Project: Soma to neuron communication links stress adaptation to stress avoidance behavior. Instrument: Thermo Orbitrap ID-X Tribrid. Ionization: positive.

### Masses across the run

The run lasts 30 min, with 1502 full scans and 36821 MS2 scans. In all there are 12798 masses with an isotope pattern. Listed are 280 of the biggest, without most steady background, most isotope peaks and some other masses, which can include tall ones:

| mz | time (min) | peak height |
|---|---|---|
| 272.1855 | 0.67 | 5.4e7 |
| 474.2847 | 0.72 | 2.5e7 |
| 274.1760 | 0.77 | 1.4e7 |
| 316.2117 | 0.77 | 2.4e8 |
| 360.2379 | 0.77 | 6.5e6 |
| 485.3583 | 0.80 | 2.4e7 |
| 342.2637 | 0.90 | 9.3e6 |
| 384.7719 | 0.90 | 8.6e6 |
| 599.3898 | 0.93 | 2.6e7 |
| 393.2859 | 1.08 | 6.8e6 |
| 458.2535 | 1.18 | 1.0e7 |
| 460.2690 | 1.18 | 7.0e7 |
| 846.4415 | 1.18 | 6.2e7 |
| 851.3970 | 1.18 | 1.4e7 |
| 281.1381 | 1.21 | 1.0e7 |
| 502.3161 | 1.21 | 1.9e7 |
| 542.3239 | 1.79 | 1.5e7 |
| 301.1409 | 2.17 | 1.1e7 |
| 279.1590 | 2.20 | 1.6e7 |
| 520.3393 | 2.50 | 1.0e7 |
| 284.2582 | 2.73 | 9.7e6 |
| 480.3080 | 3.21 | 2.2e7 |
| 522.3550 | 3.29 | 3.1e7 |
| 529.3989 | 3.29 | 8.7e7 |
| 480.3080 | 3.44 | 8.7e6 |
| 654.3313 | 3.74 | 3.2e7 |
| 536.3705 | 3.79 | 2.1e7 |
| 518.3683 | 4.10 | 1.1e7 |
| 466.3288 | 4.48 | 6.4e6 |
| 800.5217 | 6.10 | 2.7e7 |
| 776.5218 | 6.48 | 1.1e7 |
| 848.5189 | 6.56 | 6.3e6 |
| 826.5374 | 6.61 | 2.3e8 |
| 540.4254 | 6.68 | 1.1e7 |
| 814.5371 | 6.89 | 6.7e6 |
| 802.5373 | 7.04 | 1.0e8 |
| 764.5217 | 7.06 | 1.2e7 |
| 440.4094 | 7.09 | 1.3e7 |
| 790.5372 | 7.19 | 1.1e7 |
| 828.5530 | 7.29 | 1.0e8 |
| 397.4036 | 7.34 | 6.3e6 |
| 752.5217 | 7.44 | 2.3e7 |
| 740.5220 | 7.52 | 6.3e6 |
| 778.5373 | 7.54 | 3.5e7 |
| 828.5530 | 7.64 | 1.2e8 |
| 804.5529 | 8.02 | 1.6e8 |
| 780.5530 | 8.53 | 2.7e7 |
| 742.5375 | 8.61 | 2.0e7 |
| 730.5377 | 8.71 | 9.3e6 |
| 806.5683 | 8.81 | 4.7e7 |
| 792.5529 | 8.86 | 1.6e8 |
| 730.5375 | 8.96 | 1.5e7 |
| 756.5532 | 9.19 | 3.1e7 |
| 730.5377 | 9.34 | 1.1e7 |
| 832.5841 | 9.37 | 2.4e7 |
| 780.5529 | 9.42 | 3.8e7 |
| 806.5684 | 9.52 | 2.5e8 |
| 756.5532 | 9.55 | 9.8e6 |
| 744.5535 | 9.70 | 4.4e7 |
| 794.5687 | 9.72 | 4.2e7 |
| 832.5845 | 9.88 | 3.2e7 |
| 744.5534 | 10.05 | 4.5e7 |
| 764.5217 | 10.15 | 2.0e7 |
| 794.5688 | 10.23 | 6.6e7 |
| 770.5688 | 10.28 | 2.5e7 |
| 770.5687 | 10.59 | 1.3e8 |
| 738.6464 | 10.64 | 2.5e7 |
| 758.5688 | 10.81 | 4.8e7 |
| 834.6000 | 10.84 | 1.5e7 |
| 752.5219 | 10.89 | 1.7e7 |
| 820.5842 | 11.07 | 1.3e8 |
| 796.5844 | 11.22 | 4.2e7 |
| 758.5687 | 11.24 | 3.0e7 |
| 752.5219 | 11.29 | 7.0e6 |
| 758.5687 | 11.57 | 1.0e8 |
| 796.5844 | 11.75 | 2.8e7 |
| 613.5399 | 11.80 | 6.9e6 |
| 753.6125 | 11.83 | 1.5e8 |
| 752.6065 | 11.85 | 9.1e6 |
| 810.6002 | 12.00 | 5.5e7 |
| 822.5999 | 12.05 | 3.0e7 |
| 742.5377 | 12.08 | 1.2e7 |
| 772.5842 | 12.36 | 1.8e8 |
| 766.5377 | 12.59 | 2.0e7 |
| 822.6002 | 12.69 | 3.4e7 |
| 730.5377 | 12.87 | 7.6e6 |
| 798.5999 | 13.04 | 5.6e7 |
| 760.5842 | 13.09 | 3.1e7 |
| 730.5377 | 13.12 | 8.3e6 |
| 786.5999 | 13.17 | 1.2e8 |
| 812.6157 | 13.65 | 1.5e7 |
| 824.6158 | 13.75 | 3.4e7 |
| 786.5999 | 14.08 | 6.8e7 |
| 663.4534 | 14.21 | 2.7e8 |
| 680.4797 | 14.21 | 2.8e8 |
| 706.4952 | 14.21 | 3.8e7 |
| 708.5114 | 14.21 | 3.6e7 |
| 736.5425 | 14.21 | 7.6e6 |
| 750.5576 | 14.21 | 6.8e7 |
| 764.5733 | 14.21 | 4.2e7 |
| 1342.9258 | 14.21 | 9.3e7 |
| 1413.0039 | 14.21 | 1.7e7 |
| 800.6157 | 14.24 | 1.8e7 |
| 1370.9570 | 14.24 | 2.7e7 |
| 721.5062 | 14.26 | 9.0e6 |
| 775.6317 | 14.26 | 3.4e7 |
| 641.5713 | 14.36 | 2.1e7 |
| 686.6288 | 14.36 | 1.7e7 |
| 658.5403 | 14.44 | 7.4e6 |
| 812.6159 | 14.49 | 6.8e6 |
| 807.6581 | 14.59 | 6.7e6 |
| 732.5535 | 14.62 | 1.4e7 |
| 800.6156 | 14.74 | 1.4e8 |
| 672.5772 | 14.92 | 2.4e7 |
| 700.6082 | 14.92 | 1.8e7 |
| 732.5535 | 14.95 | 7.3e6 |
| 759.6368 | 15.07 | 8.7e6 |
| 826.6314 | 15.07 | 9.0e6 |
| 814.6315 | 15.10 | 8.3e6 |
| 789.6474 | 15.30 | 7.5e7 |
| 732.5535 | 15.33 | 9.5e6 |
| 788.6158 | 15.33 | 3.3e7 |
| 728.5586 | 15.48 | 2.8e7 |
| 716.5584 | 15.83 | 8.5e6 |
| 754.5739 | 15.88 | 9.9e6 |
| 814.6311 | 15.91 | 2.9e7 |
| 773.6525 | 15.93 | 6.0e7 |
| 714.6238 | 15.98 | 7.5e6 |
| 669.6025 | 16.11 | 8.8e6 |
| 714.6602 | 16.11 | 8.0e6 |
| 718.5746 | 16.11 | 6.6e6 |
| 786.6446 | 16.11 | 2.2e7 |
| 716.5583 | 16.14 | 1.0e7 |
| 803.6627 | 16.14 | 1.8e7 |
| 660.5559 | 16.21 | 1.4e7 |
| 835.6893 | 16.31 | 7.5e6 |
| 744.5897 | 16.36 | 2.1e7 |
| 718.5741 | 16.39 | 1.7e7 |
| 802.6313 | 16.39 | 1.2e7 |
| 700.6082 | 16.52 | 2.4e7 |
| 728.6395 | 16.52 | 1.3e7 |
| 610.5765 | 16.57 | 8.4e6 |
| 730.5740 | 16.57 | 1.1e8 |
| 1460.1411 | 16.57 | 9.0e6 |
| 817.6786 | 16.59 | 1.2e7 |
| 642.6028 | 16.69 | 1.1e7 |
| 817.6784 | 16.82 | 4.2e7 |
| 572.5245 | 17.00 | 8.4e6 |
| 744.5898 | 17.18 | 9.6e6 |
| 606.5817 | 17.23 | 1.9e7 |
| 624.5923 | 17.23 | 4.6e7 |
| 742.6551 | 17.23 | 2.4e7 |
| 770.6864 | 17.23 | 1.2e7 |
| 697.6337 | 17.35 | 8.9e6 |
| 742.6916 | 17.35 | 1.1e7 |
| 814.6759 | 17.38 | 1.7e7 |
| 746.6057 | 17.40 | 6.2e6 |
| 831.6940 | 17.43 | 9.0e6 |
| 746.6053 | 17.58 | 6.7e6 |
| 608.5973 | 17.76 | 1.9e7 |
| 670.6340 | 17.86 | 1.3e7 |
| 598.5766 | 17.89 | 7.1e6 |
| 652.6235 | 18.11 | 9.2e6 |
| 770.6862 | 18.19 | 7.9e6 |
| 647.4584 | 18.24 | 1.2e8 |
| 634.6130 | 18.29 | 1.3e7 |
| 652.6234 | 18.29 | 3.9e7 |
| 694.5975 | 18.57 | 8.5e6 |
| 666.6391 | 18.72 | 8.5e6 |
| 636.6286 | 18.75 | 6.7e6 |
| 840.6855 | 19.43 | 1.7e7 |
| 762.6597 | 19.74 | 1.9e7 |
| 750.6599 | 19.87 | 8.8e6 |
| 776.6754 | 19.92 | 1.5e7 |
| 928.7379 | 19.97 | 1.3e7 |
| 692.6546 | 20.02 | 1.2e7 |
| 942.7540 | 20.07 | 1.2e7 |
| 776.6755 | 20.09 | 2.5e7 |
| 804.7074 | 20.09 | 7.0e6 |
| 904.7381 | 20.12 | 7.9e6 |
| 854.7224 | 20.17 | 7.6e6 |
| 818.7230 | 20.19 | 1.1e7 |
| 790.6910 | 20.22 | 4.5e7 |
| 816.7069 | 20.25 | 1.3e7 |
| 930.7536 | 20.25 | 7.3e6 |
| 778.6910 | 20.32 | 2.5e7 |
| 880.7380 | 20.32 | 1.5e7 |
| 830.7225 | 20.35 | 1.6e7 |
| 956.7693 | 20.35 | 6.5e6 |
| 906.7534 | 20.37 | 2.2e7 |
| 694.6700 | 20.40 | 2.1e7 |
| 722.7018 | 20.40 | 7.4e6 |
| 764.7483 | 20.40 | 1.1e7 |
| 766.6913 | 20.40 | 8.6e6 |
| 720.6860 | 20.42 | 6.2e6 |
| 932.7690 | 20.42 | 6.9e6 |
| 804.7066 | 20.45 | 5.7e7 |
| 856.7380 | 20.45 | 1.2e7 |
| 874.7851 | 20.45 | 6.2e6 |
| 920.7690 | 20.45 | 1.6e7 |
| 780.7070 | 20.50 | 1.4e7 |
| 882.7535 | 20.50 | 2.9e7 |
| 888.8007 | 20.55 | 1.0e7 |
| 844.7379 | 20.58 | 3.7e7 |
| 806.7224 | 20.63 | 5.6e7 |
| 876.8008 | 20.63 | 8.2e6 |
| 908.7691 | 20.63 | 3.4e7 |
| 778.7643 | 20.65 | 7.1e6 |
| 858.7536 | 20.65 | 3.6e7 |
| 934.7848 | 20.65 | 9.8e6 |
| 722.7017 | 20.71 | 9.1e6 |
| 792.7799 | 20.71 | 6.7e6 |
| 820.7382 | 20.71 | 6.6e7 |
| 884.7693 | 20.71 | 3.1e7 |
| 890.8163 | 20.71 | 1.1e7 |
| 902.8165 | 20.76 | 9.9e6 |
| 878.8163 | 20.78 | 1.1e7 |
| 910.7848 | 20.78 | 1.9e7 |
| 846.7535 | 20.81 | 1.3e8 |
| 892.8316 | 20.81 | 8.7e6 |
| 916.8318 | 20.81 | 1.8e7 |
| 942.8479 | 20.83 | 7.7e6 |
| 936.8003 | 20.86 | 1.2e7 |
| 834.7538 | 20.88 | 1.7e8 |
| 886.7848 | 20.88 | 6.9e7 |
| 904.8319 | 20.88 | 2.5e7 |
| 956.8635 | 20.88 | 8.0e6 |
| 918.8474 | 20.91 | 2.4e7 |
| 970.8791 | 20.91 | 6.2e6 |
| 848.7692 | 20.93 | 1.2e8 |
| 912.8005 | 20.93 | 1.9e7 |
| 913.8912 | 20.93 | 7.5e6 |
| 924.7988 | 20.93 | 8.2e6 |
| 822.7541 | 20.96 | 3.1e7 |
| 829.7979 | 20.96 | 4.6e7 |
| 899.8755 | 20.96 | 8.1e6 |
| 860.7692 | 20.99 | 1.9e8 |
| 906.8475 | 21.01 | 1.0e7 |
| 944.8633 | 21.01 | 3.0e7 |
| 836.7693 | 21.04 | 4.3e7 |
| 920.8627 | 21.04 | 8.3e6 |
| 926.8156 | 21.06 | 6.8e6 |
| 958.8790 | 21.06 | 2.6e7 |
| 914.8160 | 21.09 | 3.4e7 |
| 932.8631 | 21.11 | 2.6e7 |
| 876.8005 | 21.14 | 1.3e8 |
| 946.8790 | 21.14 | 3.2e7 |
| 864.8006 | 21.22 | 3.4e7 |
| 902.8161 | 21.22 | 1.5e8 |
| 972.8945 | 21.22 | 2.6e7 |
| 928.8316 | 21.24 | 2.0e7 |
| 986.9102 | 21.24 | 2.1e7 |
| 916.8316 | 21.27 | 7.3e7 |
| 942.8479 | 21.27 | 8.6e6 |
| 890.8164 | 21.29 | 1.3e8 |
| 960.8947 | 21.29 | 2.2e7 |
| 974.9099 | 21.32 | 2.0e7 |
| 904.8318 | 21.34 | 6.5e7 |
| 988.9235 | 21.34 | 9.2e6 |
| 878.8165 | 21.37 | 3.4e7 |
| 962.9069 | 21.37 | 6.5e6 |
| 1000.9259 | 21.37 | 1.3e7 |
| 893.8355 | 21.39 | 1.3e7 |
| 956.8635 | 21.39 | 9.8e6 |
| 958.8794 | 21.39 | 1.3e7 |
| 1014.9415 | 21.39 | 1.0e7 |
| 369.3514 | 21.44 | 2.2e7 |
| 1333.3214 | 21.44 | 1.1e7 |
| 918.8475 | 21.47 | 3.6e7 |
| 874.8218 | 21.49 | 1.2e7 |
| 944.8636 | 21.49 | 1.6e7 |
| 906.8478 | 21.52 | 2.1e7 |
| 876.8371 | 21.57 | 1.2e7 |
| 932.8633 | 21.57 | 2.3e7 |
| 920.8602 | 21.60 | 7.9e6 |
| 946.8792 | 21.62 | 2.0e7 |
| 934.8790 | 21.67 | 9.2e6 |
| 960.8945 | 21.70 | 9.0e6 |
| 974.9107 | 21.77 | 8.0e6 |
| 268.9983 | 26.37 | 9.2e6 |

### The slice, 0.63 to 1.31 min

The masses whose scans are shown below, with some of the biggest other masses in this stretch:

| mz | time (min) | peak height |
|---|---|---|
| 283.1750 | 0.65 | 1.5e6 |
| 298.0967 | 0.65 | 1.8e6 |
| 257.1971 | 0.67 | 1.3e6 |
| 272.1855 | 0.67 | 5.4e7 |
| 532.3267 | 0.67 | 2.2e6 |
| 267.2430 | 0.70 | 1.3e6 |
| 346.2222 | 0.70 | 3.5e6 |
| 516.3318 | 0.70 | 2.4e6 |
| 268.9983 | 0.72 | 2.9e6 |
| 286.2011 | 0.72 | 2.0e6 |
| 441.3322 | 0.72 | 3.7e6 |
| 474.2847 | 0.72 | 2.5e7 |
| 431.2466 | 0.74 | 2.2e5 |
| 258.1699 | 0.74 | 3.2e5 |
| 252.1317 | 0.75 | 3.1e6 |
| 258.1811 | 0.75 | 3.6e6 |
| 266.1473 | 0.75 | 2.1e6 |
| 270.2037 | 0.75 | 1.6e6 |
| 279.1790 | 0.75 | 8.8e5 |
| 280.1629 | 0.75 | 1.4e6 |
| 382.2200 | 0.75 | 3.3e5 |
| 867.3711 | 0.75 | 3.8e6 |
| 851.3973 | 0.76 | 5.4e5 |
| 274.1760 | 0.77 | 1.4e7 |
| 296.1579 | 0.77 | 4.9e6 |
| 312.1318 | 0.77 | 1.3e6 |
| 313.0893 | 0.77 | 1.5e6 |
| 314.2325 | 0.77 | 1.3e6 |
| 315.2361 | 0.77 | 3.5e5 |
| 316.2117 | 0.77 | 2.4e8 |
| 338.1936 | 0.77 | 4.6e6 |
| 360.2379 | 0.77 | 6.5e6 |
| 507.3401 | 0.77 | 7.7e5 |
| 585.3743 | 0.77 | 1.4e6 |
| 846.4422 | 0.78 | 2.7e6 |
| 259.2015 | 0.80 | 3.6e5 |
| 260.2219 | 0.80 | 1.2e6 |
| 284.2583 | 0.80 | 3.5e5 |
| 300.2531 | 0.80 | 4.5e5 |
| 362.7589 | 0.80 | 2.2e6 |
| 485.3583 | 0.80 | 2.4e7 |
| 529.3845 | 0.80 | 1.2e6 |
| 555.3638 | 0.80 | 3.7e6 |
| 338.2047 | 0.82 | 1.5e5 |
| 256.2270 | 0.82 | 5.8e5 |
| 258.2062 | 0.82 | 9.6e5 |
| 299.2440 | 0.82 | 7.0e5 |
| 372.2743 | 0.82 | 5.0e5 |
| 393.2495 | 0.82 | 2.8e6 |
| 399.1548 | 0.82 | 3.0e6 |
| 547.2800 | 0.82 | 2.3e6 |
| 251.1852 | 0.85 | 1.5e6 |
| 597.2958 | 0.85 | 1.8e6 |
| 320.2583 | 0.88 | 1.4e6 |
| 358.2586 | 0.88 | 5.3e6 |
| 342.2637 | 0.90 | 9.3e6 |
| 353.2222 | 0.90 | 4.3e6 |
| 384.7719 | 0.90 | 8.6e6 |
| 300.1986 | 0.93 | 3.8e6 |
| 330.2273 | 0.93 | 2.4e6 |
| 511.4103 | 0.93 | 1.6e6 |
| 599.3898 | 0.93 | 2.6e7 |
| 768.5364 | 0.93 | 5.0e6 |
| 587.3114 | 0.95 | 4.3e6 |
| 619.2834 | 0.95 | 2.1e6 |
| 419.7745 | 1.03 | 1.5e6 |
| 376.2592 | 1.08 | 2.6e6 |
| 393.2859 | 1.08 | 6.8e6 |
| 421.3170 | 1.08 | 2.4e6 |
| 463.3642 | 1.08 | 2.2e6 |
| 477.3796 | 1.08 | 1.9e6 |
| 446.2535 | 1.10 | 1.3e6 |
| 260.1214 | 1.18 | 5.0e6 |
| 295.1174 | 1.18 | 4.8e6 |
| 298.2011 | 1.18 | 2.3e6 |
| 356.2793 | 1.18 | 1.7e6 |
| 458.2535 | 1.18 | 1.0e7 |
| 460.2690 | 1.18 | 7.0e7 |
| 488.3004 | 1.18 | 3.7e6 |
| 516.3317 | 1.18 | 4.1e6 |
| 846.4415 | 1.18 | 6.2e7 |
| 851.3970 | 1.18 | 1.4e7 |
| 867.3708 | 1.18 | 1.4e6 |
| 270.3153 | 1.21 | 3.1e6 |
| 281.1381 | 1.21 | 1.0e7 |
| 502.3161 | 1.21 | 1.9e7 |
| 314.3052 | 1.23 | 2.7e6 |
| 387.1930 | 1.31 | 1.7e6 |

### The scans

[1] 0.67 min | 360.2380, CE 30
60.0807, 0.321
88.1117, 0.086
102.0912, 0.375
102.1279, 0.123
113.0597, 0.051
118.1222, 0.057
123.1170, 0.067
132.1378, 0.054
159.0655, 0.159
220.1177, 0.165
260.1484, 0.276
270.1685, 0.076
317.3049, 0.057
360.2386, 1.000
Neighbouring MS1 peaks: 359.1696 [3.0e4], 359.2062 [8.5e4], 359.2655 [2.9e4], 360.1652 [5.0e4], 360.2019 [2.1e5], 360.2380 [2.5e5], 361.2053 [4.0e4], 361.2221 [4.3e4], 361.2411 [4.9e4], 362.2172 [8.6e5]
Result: The ion is C18H34NO6+.
Assigned peaks: m/z 60.0807 C3H10N+; m/z 88.1117 C5H14N+; m/z 102.0912 C5H12NO+; m/z 102.1279 C6H16N+; m/z 113.0597 C6H9O2+; m/z 118.1222 C6H16NO+; m/z 123.1170 C9H15+; m/z 132.1378 C7H18NO+; m/z 159.0655 C7H11O4+; m/z 220.1177 C9H18NO5+; m/z 260.1484 C12H22NO5+; m/z 270.1685 C14H24NO4+ (loss of C4H10O2); m/z 360.2386 precursor

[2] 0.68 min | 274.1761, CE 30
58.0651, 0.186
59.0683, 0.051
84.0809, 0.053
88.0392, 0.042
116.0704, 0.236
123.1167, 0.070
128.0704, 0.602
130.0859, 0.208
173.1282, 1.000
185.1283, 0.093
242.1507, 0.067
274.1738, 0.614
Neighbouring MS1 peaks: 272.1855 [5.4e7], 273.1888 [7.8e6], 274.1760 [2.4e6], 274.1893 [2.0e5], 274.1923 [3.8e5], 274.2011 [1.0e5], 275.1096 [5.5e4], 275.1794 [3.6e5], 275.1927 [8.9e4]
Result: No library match. Candidate ion formulas, none certain: C12H24N3O4+ 0.74. The first would be C12H23N3O4 as [M+H]+. Under C12H24N3O4+: assigned ions: 185.1283 C9H17N2O2+, 173.1282 C8H17N2O2+, 130.0859 C6H12NO2+, 128.0704 C6H10NO2+, 123.1167 C9H15+, 116.0704 C5H10NO2+, 88.0392 C3H6NO2+, 84.0809 C5H10N+, 58.0651 C3H8N+.

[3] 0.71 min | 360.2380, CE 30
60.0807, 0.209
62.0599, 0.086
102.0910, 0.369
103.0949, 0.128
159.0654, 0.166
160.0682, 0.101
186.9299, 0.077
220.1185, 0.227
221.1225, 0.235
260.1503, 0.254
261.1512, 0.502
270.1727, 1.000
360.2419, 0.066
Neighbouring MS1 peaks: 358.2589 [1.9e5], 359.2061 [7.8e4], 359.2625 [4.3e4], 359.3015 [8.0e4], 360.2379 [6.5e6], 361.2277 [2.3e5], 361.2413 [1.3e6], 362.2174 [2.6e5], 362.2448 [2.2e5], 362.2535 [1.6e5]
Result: The ion is C18H34NO6+. This scan alone may not settle the call.

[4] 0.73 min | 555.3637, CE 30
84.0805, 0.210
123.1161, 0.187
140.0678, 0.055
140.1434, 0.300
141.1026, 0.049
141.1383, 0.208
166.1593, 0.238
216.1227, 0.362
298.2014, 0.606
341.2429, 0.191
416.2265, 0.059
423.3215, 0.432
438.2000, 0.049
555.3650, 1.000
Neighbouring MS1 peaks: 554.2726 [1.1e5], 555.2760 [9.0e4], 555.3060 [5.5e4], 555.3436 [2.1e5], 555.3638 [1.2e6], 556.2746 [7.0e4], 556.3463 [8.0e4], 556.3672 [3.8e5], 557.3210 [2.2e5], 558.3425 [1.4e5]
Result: Ion C29H51N2O8+, likely [M+H]+ of C29H50N2O8; structure open. This scan alone may not settle the call.
Assigned peaks: m/z 84.0805 C5H10N+; m/z 123.1161 C9H15+; m/z 140.1434 C9H18N+; m/z 141.1026 C7H13N2O+; m/z 141.1383 C8H17N2+; m/z 166.1593 C11H20N+; m/z 216.1227 C10H18NO4+; m/z 298.2014 C16H28NO4+; m/z 341.2429 C18H33N2O4+; m/z 416.2265 C20H34NO8+; m/z 423.3215 C24H43N2O4+; m/z 555.3650 precursor

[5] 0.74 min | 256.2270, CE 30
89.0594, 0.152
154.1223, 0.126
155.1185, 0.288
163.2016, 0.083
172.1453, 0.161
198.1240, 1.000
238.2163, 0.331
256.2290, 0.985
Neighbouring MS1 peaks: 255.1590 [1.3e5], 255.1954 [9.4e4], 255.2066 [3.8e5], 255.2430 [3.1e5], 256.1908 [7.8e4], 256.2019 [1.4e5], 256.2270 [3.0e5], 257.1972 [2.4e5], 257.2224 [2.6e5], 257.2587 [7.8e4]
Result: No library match. No formula scored well. Neutral losses: H2O to 238.2163. Low-mass fragments fit 154.1223 C9H16NO+, 89.0594 C4H9O2+. Often a marker: 89.0594 (polyethylene glycol unit); isomers are possible. The spectrum may be mixed.

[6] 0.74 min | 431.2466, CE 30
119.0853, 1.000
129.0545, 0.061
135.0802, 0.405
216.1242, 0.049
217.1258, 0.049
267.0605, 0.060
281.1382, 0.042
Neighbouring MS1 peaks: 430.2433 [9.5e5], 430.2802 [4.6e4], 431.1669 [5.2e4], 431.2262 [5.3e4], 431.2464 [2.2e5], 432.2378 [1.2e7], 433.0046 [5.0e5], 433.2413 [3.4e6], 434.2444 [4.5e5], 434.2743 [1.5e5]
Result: The ion is C21H36NO8+. The selected precursor is its M+1 isotope peak.

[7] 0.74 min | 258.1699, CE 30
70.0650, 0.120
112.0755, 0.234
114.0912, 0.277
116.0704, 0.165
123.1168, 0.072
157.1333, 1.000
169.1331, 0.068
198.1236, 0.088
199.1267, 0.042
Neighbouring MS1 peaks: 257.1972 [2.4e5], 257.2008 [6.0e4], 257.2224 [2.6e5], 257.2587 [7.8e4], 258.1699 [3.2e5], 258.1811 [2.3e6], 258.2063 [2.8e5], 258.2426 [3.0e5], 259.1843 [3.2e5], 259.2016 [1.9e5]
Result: Tentative composition C13H24NO4+. This spectrum alone may not be enough to confirm it. The spectrum may be mixed.

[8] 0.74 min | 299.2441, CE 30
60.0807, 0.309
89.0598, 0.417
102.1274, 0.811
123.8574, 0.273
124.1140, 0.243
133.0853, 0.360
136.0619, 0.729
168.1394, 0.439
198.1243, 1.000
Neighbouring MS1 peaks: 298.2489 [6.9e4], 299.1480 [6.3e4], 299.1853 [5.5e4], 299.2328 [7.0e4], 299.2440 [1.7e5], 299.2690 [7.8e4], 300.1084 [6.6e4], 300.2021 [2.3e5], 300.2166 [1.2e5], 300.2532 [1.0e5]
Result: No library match. No formula scored well. Low-mass fragments fit 102.1274 C6H16N+, 89.0598 C4H9O2+, 60.0807 C3H10N+. Often a marker: 89.0598 (polyethylene glycol unit); isomers are possible. The spectrum may be mixed.

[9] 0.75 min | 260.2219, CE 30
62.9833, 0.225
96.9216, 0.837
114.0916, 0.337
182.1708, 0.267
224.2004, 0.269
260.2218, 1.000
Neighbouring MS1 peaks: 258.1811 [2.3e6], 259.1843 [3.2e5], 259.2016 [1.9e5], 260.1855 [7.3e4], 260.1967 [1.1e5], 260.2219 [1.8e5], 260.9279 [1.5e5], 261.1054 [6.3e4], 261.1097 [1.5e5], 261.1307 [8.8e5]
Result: The ion is C14H30NO3+. This scan alone may not settle the call. The spectrum may be mixed.

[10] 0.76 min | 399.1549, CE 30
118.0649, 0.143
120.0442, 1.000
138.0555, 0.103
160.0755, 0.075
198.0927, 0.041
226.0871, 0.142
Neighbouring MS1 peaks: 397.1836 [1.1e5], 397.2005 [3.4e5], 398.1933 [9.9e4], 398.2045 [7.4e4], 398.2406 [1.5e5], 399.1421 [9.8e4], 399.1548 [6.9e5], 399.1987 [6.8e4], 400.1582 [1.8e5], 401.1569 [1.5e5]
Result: [M+H]+ of C21H22N2O6; best candidate, uncertain: Nc1ccccc1C(=O)OCC1OC(n2ccc3ccccc32)C(O)C(O)C1O.
Assigned peaks: m/z 118.0649 C8H8N+; m/z 120.0442 C7H6NO+; m/z 138.0555 C7H8NO2+; m/z 160.0755 C10H10NO+
Candidates for C21H22N2O6 [M+H]+, with the chance of each: Nc1ccccc1C(=O)OCC1OC(n2ccc3ccccc32)C(O)C(O)C1O, p=0.66; something else, p=0.34

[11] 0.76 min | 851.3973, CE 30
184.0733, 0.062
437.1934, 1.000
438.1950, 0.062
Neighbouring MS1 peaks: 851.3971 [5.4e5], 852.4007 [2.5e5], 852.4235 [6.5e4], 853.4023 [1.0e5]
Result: Tentative composition C48H60NaO12+.
Assigned peaks: m/z 437.1934 C24H30NaO6+

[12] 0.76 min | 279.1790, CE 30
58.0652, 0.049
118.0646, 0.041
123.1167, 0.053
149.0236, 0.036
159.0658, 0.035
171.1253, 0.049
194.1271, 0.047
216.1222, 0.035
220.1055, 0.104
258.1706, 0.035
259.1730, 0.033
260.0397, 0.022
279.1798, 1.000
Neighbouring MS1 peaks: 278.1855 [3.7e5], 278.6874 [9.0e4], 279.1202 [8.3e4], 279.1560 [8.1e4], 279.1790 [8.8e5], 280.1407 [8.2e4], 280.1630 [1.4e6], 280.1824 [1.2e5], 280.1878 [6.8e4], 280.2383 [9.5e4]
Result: The ion is C12H24N4NaO2+. This ion alone may not settle the call.
Assigned peaks: m/z 58.0652 C3H8N+; m/z 118.0646 C8H8N+; m/z 123.1167 C9H15+; m/z 220.1055 C9H15N3NaO2+ (loss of C3H9N); m/z 279.1798 precursor

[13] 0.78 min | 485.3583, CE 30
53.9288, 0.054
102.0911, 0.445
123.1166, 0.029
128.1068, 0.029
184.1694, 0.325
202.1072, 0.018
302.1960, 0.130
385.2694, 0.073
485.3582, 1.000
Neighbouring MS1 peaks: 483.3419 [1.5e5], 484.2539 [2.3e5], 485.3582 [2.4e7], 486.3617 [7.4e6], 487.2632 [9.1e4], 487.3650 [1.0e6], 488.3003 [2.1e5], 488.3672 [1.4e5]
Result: The ion is C26H49N2O6+. Likely class: Piperidines.
Assigned peaks: m/z 102.0911 C5H12NO+; m/z 123.1166 C9H15+; m/z 128.1068 C7H14NO+; m/z 184.1694 C11H22NO+; m/z 202.1072 C9H16NO4+; m/z 302.1960 C15H28NO5+; m/z 385.2694 C20H37N2O5+; m/z 485.3582 precursor

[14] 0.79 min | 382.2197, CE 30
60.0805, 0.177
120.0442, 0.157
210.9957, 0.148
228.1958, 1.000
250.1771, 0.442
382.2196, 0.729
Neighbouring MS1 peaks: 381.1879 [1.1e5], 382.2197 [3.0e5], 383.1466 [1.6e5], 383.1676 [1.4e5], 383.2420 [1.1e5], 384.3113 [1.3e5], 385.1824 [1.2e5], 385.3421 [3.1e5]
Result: The ion is C18H33NNaO6+. This ion alone may not settle the call.
Assigned peaks: m/z 60.0805 C3H10N+; m/z 120.0442 C7H6NO+; m/z 228.1958 C13H26NO2+; m/z 250.1771 C13H25NNaO2+; m/z 382.2196 precursor

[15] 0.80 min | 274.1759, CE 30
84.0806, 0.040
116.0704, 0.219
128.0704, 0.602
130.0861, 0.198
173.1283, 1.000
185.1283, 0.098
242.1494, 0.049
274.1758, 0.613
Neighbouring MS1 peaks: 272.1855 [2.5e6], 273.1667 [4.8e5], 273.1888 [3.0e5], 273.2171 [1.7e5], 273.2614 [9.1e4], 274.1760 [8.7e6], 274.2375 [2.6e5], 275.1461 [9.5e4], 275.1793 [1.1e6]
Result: Tentative composition C12H24N3O4+.
Assigned peaks: m/z 84.0806 C5H10N+; m/z 116.0704 C5H10NO2+; m/z 128.0704 C6H10NO2+; m/z 130.0861 C6H12NO2+; m/z 173.1283 C8H17N2O2+; m/z 185.1283 C9H17N2O2+ (loss of C3H7NO2); m/z 242.1494 C11H20N3O3+ (loss of CH4O); m/z 274.1758 precursor

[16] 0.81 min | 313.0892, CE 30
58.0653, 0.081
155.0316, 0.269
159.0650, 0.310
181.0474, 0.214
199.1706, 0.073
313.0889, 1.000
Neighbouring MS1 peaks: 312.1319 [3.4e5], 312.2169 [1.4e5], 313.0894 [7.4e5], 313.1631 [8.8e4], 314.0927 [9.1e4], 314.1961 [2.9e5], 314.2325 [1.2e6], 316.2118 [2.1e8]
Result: Ion C12H18NaO8+, likely [M+Na]+ of C12H18O8; structure open.
Assigned peaks: m/z 155.0316 C5H8NaO4+; m/z 159.0650 C7H11O4+; m/z 181.0474 C7H10NaO4+; m/z 313.0889 precursor
Candidates for C12H18O8 [M+Na]+, with the chance of each: COC(=O)CCC(=O)OCCOC(=O)CCC(=O)OC, p=0.17; 2-(2-acetyloxypropanoyloxy)ethyl 2-acetyloxypropanoate, CC(=O)OC(C)C(=O)OCCOC(=O)C(C)OC(C)=O, p=0.11; 2,3-diacetyloxypropyl 2-acetyloxypropanoate, CC(=O)OCC(COC(=O)C(C)OC(C)=O)OC(C)=O, p=0.10; 2-(3-acetyloxypropanoyloxy)ethyl 3-acetyloxypropanoate, CC(=O)OCCC(=O)OCCOC(=O)CCOC(C)=O, p=0.09; something else, p=0.53

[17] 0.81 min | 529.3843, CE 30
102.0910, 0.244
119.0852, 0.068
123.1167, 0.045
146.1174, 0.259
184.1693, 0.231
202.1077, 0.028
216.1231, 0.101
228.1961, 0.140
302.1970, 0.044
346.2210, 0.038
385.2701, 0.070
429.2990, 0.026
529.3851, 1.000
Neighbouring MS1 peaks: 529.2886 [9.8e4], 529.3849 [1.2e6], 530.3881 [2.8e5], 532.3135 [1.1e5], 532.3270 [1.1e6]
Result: The ion is C28H53N2O7+.
Assigned peaks: m/z 102.0910 C5H12NO+; m/z 119.0852 C9H11+; m/z 123.1167 C9H15+; m/z 146.1174 C7H16NO2+; m/z 184.1693 C11H22NO+; m/z 202.1077 C9H16NO4+; m/z 216.1231 C10H18NO4+; m/z 228.1961 C13H26NO2+; m/z 346.2210 C17H32NO6+; m/z 429.2990 C27H41O4+; m/z 529.3851 precursor

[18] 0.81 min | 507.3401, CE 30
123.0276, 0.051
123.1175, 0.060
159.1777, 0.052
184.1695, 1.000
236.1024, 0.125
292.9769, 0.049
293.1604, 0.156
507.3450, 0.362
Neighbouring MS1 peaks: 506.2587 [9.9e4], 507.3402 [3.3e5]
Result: Ion C26H48N2NaO6+, likely [M+Na]+ of C26H48N2O6; structure open. This ion alone may not settle the call.
Assigned peaks: m/z 123.0276 C3H7O5+; m/z 123.1175 C9H15+; m/z 184.1695 C11H22NO+; m/z 507.3450 precursor

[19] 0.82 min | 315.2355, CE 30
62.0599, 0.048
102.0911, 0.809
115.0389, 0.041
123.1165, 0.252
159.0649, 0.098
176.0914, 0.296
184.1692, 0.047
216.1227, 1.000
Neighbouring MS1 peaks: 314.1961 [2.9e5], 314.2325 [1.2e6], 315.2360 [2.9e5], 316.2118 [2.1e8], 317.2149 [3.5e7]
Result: Tentative composition C17H32NO4+. The selected precursor is its M+1 isotope peak. The spectrum may be mixed.

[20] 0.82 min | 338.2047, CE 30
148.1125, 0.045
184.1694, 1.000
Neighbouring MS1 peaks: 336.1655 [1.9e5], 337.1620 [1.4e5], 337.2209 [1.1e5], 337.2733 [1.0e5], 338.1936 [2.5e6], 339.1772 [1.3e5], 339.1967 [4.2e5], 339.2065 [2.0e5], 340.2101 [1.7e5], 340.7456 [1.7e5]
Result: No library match. No formula scored well. The spectrum may be mixed.

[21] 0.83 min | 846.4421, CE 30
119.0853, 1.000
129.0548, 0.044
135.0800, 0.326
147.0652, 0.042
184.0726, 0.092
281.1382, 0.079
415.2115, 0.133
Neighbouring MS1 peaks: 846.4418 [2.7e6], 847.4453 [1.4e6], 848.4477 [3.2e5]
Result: Tentative composition C48H64NO12+. This ion alone may not settle the call.
Assigned peaks: m/z 119.0853 C9H11+; m/z 129.0548 C6H9O3+; m/z 135.0800 C9H11O+; m/z 147.0652 C6H11O4+; m/z 281.1382 C15H21O5+; m/z 415.2115 C24H31O6+

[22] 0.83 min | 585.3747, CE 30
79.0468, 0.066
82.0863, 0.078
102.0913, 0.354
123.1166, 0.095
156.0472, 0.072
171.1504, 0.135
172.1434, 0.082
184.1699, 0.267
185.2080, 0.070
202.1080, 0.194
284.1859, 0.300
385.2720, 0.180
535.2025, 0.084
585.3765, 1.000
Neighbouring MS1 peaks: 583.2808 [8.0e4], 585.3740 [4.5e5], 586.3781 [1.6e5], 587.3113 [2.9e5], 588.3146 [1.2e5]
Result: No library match. No formula scored well. Low-mass fragments fit 123.1166 C9H15+, 102.0913 C5H12NO+.

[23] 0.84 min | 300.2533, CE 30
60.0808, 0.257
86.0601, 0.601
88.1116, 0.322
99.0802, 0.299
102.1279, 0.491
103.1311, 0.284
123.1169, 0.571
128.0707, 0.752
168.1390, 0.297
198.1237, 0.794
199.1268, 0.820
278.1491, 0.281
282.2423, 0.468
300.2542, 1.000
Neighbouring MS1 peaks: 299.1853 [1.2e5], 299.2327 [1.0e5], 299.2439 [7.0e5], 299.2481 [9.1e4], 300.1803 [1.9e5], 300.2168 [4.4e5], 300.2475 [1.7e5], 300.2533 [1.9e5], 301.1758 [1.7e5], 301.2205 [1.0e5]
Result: Tentative composition C17H34NO3+. The spectrum may be mixed.
Assigned peaks: m/z 60.0808 C3H10N+; m/z 86.0601 C4H8NO+; m/z 88.1116 C5H14N+; m/z 99.0802 C6H11O+; m/z 102.1279 C6H16N+; m/z 123.1169 C9H15+; m/z 128.0707 C6H10NO2+; m/z 282.2423 C17H32NO2+ (loss of H2O); m/z 300.2542 precursor

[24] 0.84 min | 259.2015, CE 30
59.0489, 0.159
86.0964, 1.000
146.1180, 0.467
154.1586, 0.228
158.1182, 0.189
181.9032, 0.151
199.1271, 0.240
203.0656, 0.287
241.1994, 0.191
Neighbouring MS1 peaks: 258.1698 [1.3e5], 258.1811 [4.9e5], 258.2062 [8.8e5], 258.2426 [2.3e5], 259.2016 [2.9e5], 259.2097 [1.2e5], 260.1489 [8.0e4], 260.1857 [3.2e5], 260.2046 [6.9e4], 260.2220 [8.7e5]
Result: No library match. No formula scored well. Low-mass fragments fit 154.1586 C10H20N+, 86.0964 C5H12N+, 59.0489 C3H7O+. Often a marker: 86.0964 (leucine or isoleucine immonium); isomers are possible. The spectrum may be mixed.

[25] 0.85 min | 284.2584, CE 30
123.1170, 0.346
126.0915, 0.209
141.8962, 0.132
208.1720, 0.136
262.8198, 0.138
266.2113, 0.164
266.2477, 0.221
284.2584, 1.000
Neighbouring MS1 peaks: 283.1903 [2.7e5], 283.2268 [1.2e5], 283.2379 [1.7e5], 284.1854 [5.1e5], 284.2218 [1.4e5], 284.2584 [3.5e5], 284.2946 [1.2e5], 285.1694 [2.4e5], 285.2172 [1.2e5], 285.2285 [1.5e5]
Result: The ion is C17H34NO2+.
Assigned peaks: m/z 123.1170 C9H15+; m/z 126.0915 C7H12NO+; m/z 266.2477 C17H32NO+ (loss of H2O); m/z 284.2584 precursor

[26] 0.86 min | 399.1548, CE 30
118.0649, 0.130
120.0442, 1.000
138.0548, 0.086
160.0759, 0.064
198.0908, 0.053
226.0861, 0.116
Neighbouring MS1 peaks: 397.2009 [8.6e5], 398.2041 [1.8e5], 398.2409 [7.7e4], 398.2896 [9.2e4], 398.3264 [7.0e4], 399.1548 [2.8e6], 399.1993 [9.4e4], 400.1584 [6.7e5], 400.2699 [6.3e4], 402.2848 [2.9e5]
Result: [M+H]+ of C21H22N2O6; best candidate, uncertain: Nc1ccccc1C(=O)OCC1OC(n2ccc3ccccc32)C(O)C(O)C1O.
Assigned peaks: m/z 118.0649 C8H8N+; m/z 120.0442 C7H6NO+; m/z 138.0548 C7H8NO2+; m/z 160.0759 C10H10NO+; m/z 198.0908 C13H12NO+; m/z 226.0861 C14H12NO2+
Candidates for C21H22N2O6 [M+H]+, with the chance of each: Nc1ccccc1C(=O)OCC1OC(n2ccc3ccccc32)C(O)C(O)C1O, p=0.66; something else, p=0.34

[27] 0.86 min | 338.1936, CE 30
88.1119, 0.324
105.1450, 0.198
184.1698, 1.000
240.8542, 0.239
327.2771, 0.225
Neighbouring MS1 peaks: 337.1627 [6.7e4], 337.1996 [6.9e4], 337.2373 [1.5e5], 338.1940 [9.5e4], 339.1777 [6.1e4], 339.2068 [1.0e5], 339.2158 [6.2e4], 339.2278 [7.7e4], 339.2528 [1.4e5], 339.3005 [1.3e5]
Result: Tentatively COC(=O)CCC(=O)OCCN1C(C)(C)CC(O)CC1(C)C or a related isomer (C16H29NO5, [M+Na]+). This ion alone may not settle the call.
Assigned peaks: m/z 88.1119 C5H14N+; m/z 184.1698 C11H22NO+

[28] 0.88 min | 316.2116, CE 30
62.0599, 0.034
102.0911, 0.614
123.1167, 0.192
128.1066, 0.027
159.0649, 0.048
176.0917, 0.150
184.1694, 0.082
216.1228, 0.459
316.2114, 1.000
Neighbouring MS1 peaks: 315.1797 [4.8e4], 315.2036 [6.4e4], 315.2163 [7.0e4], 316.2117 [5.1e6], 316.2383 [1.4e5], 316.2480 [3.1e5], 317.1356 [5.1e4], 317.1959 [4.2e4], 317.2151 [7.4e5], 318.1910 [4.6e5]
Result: Elutes with scan 27, and the two masses fit one molecule, C16H29NO5, as [M+Na]+ there and [M+H]+ here. Tentatively COC(=O)CCC(=O)OCCN1C(C)(C)CC(O)CC1(C)C or a related isomer (C16H29NO5, [M+H]+).
Assigned peaks: m/z 62.0599 C2H8NO+; m/z 102.0911 C5H12NO+; m/z 123.1167 C9H15+; m/z 128.1066 C7H14NO+; m/z 159.0649 C7H11O4+; m/z 176.0917 C7H14NO4+; m/z 184.1694 C11H22NO+; m/z 216.1228 C10H18NO4+; m/z 316.2114 precursor
Candidates for C16H29NO5 [M+H]+, with the chance of each: COC(=O)CCC(=O)OCCN1C(C)(C)CC(O)CC1(C)C, p=0.33; C=C(CC(=O)OC)OOCCN1C(C)(C)CC(O)CC1(C)C, p=0.13; CC1(C)CC(O)CC(C)(C)N1CCOC(=O)CCCC(=O)O (in silico), p=0.04; something else, p=0.50

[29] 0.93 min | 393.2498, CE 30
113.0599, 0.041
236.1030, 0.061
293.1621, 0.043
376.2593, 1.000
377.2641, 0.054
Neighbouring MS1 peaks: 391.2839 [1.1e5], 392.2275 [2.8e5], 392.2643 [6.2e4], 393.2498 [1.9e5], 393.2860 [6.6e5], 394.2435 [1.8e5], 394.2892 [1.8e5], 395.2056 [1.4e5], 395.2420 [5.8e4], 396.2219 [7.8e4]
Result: The ion is C20H33N4O4+. This scan alone may not settle the call. Some main peaks are unassigned, so the spectrum may be mixed. The spectrum may be mixed.

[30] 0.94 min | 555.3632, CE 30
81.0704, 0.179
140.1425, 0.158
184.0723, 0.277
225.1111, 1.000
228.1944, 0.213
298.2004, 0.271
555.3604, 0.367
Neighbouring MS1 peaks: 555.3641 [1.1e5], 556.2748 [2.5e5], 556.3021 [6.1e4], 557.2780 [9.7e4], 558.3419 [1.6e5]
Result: Tentative composition C29H51N2O8+. This scan alone may not settle the call.
Assigned peaks: m/z 81.0704 C6H9+; m/z 140.1425 C9H18N+; m/z 225.1111 C12H17O4+; m/z 228.1944 C13H26NO2+; m/z 298.2004 C16H28NO4+; m/z 555.3604 precursor

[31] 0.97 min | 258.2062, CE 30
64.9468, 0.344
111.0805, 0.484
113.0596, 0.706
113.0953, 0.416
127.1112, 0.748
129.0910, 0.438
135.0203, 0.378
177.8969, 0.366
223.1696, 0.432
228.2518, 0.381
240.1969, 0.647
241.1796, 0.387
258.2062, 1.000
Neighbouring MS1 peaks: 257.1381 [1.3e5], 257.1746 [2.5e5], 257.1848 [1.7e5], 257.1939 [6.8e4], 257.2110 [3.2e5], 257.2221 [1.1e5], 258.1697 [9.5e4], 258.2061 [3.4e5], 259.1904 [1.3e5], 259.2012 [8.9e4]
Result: Tentative composition C14H28NO3+.
Assigned peaks: m/z 111.0805 C7H11O+; m/z 113.0596 C6H9O2+; m/z 113.0953 C7H13O+; m/z 127.1112 C8H15O+; m/z 129.0910 C7H13O2+; m/z 223.1696 C14H23O2+ (loss of H2O + NH3); m/z 241.1796 C14H25O3+ (loss of NH3); m/z 258.2062 precursor

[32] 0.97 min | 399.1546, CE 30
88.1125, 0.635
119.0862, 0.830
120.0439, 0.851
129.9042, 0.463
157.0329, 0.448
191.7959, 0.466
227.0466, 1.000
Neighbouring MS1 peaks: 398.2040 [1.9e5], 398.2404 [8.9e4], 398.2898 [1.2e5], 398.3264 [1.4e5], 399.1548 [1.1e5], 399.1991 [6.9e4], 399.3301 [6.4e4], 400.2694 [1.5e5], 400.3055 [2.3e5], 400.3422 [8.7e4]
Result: The ion is C21H23N2O6+. This scan alone may not settle the call. The spectrum may be mixed.

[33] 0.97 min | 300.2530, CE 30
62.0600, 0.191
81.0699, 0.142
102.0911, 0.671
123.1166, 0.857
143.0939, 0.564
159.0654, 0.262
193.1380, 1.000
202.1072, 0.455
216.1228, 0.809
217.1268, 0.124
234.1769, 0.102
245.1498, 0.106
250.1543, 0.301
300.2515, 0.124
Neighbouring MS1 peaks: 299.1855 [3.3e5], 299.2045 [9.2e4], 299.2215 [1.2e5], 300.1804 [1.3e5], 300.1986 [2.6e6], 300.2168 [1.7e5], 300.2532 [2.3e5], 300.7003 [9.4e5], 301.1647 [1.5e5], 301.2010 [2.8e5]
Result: Tentative composition C17H34NO3+. This scan alone may not settle the call. Some main peaks are unassigned, so the spectrum may be mixed. The spectrum may be mixed.

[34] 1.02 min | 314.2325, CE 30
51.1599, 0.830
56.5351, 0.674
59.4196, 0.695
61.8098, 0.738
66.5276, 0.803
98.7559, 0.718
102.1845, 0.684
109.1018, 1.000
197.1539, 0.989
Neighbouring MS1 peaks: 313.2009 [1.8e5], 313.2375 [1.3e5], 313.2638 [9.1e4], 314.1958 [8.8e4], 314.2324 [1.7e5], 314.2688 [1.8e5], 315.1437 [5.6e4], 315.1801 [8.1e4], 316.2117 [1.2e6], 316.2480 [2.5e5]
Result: The ion is C17H32NO4+. This scan alone may not settle the call. Some main peaks are unassigned, so the spectrum may be mixed. The spectrum may be mixed.

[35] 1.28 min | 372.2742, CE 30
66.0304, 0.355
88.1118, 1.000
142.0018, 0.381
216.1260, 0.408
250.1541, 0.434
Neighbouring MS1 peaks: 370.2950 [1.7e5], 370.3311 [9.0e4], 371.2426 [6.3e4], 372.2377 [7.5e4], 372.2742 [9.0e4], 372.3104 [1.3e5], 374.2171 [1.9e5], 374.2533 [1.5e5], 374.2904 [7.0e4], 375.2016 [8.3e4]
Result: The ion is C20H38NO5+. This scan alone may not settle the call. The spectrum may be mixed.

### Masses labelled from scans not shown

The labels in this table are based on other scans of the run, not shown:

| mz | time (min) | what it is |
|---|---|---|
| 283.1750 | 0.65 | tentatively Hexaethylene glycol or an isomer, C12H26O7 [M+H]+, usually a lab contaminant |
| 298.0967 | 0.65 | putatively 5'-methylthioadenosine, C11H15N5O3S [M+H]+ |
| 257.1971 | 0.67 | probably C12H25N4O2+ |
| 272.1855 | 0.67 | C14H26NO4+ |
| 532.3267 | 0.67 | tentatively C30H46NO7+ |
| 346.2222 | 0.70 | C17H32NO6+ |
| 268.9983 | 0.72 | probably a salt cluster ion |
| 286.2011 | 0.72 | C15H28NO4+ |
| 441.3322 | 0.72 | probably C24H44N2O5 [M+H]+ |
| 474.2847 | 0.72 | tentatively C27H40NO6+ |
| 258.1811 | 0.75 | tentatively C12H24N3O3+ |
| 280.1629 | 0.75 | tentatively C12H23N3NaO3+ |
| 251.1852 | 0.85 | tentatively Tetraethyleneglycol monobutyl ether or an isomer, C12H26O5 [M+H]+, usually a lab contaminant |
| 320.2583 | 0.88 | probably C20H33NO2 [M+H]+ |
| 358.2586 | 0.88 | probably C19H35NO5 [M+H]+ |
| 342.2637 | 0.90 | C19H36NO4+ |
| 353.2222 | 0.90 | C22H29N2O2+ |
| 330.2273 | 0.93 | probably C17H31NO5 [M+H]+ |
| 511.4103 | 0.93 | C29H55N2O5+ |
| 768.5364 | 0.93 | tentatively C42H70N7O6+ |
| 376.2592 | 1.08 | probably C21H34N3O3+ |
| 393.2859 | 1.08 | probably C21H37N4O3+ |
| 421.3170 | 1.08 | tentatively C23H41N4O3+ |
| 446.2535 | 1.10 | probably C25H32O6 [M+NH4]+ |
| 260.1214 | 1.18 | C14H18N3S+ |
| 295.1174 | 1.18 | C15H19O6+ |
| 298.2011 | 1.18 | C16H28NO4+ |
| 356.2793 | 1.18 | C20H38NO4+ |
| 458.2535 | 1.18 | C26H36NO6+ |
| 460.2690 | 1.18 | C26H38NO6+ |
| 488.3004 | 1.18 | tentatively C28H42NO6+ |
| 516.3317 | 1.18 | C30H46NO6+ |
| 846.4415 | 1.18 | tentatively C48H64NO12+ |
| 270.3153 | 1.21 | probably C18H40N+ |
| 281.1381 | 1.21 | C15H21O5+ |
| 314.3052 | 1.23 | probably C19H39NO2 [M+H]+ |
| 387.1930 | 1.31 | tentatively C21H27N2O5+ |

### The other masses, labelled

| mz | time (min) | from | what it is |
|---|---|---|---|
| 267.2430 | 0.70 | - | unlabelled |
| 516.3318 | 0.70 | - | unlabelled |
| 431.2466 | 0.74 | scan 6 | perhaps an isotope peak of C21H36NO8+ |
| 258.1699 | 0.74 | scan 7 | tentatively C13H24NO4+ (the spectrum may be mixed) |
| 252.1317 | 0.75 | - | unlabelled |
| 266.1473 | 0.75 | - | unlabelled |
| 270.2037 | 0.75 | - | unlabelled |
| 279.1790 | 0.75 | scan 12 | probably C12H24N4NaO2+ |
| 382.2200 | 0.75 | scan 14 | probably C18H33NNaO6+ |
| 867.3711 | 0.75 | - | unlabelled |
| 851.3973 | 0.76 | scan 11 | tentatively C48H60NaO12+ |
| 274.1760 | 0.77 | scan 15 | tentatively C12H24N3O4+, which with 296.1579 and 312.1318 fits [M+H]+ of C12H23N3O4 |
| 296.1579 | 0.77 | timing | probably [M+Na]+ of the molecule that gives 274.1760 (tentatively C12H23N3O4) |
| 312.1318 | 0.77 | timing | probably [M+K]+ of the molecule that gives 274.1760 (tentatively C12H23N3O4) |
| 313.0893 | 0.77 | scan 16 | probably C12H18O8 [M+Na]+ |
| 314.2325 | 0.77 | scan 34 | probably C17H32NO4+ (the spectrum may be mixed) |
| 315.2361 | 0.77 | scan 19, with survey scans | probably an isotope peak of 314.2325 |
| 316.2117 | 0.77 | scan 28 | tentatively COC(=O)CCC(=O)OCCN1C(C)(C)CC(O)CC1(C)C or an isomer, C16H29NO5 [M+H]+, usually a lab contaminant |
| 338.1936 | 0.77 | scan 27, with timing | probably [M+Na]+ of the molecule that gives 316.2117 (tentatively COC(=O)CCC(=O)OCCN1C(C)(C)CC(O)CC1(C)C or an isomer), usually a lab contaminant |
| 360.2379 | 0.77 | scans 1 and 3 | C18H34NO6+ |
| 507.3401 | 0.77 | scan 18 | probably C26H48N2O6 [M+Na]+ |
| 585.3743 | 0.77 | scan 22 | unlabelled |
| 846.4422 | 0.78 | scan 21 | tentatively C48H64NO12+ |
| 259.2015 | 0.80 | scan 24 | unlabelled |
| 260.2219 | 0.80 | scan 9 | probably C14H30NO3+ (the spectrum may be mixed) |
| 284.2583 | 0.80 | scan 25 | C17H34NO2+ |
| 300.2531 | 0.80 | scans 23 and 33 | tentatively C17H34NO3+ (the spectrum may be mixed) |
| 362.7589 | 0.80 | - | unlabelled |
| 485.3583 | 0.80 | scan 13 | C26H49N2O6+ |
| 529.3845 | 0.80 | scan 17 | C28H53N2O7+ |
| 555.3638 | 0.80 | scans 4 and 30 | probably C29H50N2O8 [M+H]+ |
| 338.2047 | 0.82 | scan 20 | unlabelled |
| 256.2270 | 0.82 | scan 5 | unlabelled |
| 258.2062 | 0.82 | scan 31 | tentatively C14H28NO3+ |
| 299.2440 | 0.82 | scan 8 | unlabelled |
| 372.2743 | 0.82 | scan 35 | probably C20H38NO5+ (the spectrum may be mixed) |
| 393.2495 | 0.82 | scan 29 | probably C20H33N4O4+ (the spectrum may be mixed) |
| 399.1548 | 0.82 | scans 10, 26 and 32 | tentatively Nc1ccccc1C(=O)OCC1OC(n2ccc3ccccc32)C(O)C(O)C1O, C21H22N2O6 [M+H]+ |
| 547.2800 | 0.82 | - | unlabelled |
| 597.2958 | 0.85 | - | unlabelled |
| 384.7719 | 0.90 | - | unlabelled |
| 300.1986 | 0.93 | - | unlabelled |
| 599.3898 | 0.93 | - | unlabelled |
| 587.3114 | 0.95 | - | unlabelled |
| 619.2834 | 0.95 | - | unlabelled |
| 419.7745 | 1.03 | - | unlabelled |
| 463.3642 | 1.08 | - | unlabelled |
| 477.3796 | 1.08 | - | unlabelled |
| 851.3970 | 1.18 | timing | probably [M+Na]+ of the molecule that gives 846.4415 (tentatively C48H60O12) |
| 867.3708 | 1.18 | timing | probably [M+K]+ of the molecule that gives 846.4415 (tentatively C48H60O12) |
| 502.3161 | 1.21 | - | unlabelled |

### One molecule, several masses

- At 0.77 min, 2 masses probably come from one molecule, tentatively COC(=O)CCC(=O)OCCN1C(C)(C)CC(O)CC1(C)C or an isomer (C16H29NO5), usually a lab contaminant: 316.2117 [M+H]+ and 338.1936 [M+Na]+.
- At 0.77 min, 3 masses probably come from one molecule, C12H23N3O4: 274.1760 [M+H]+, 296.1579 [M+Na]+ and 312.1318 [M+K]+.
- At 1.18 min, 3 masses probably come from one molecule, C48H60O12: 846.4415 [M+NH4]+, 851.3970 [M+Na]+ and 867.3708 [M+K]+.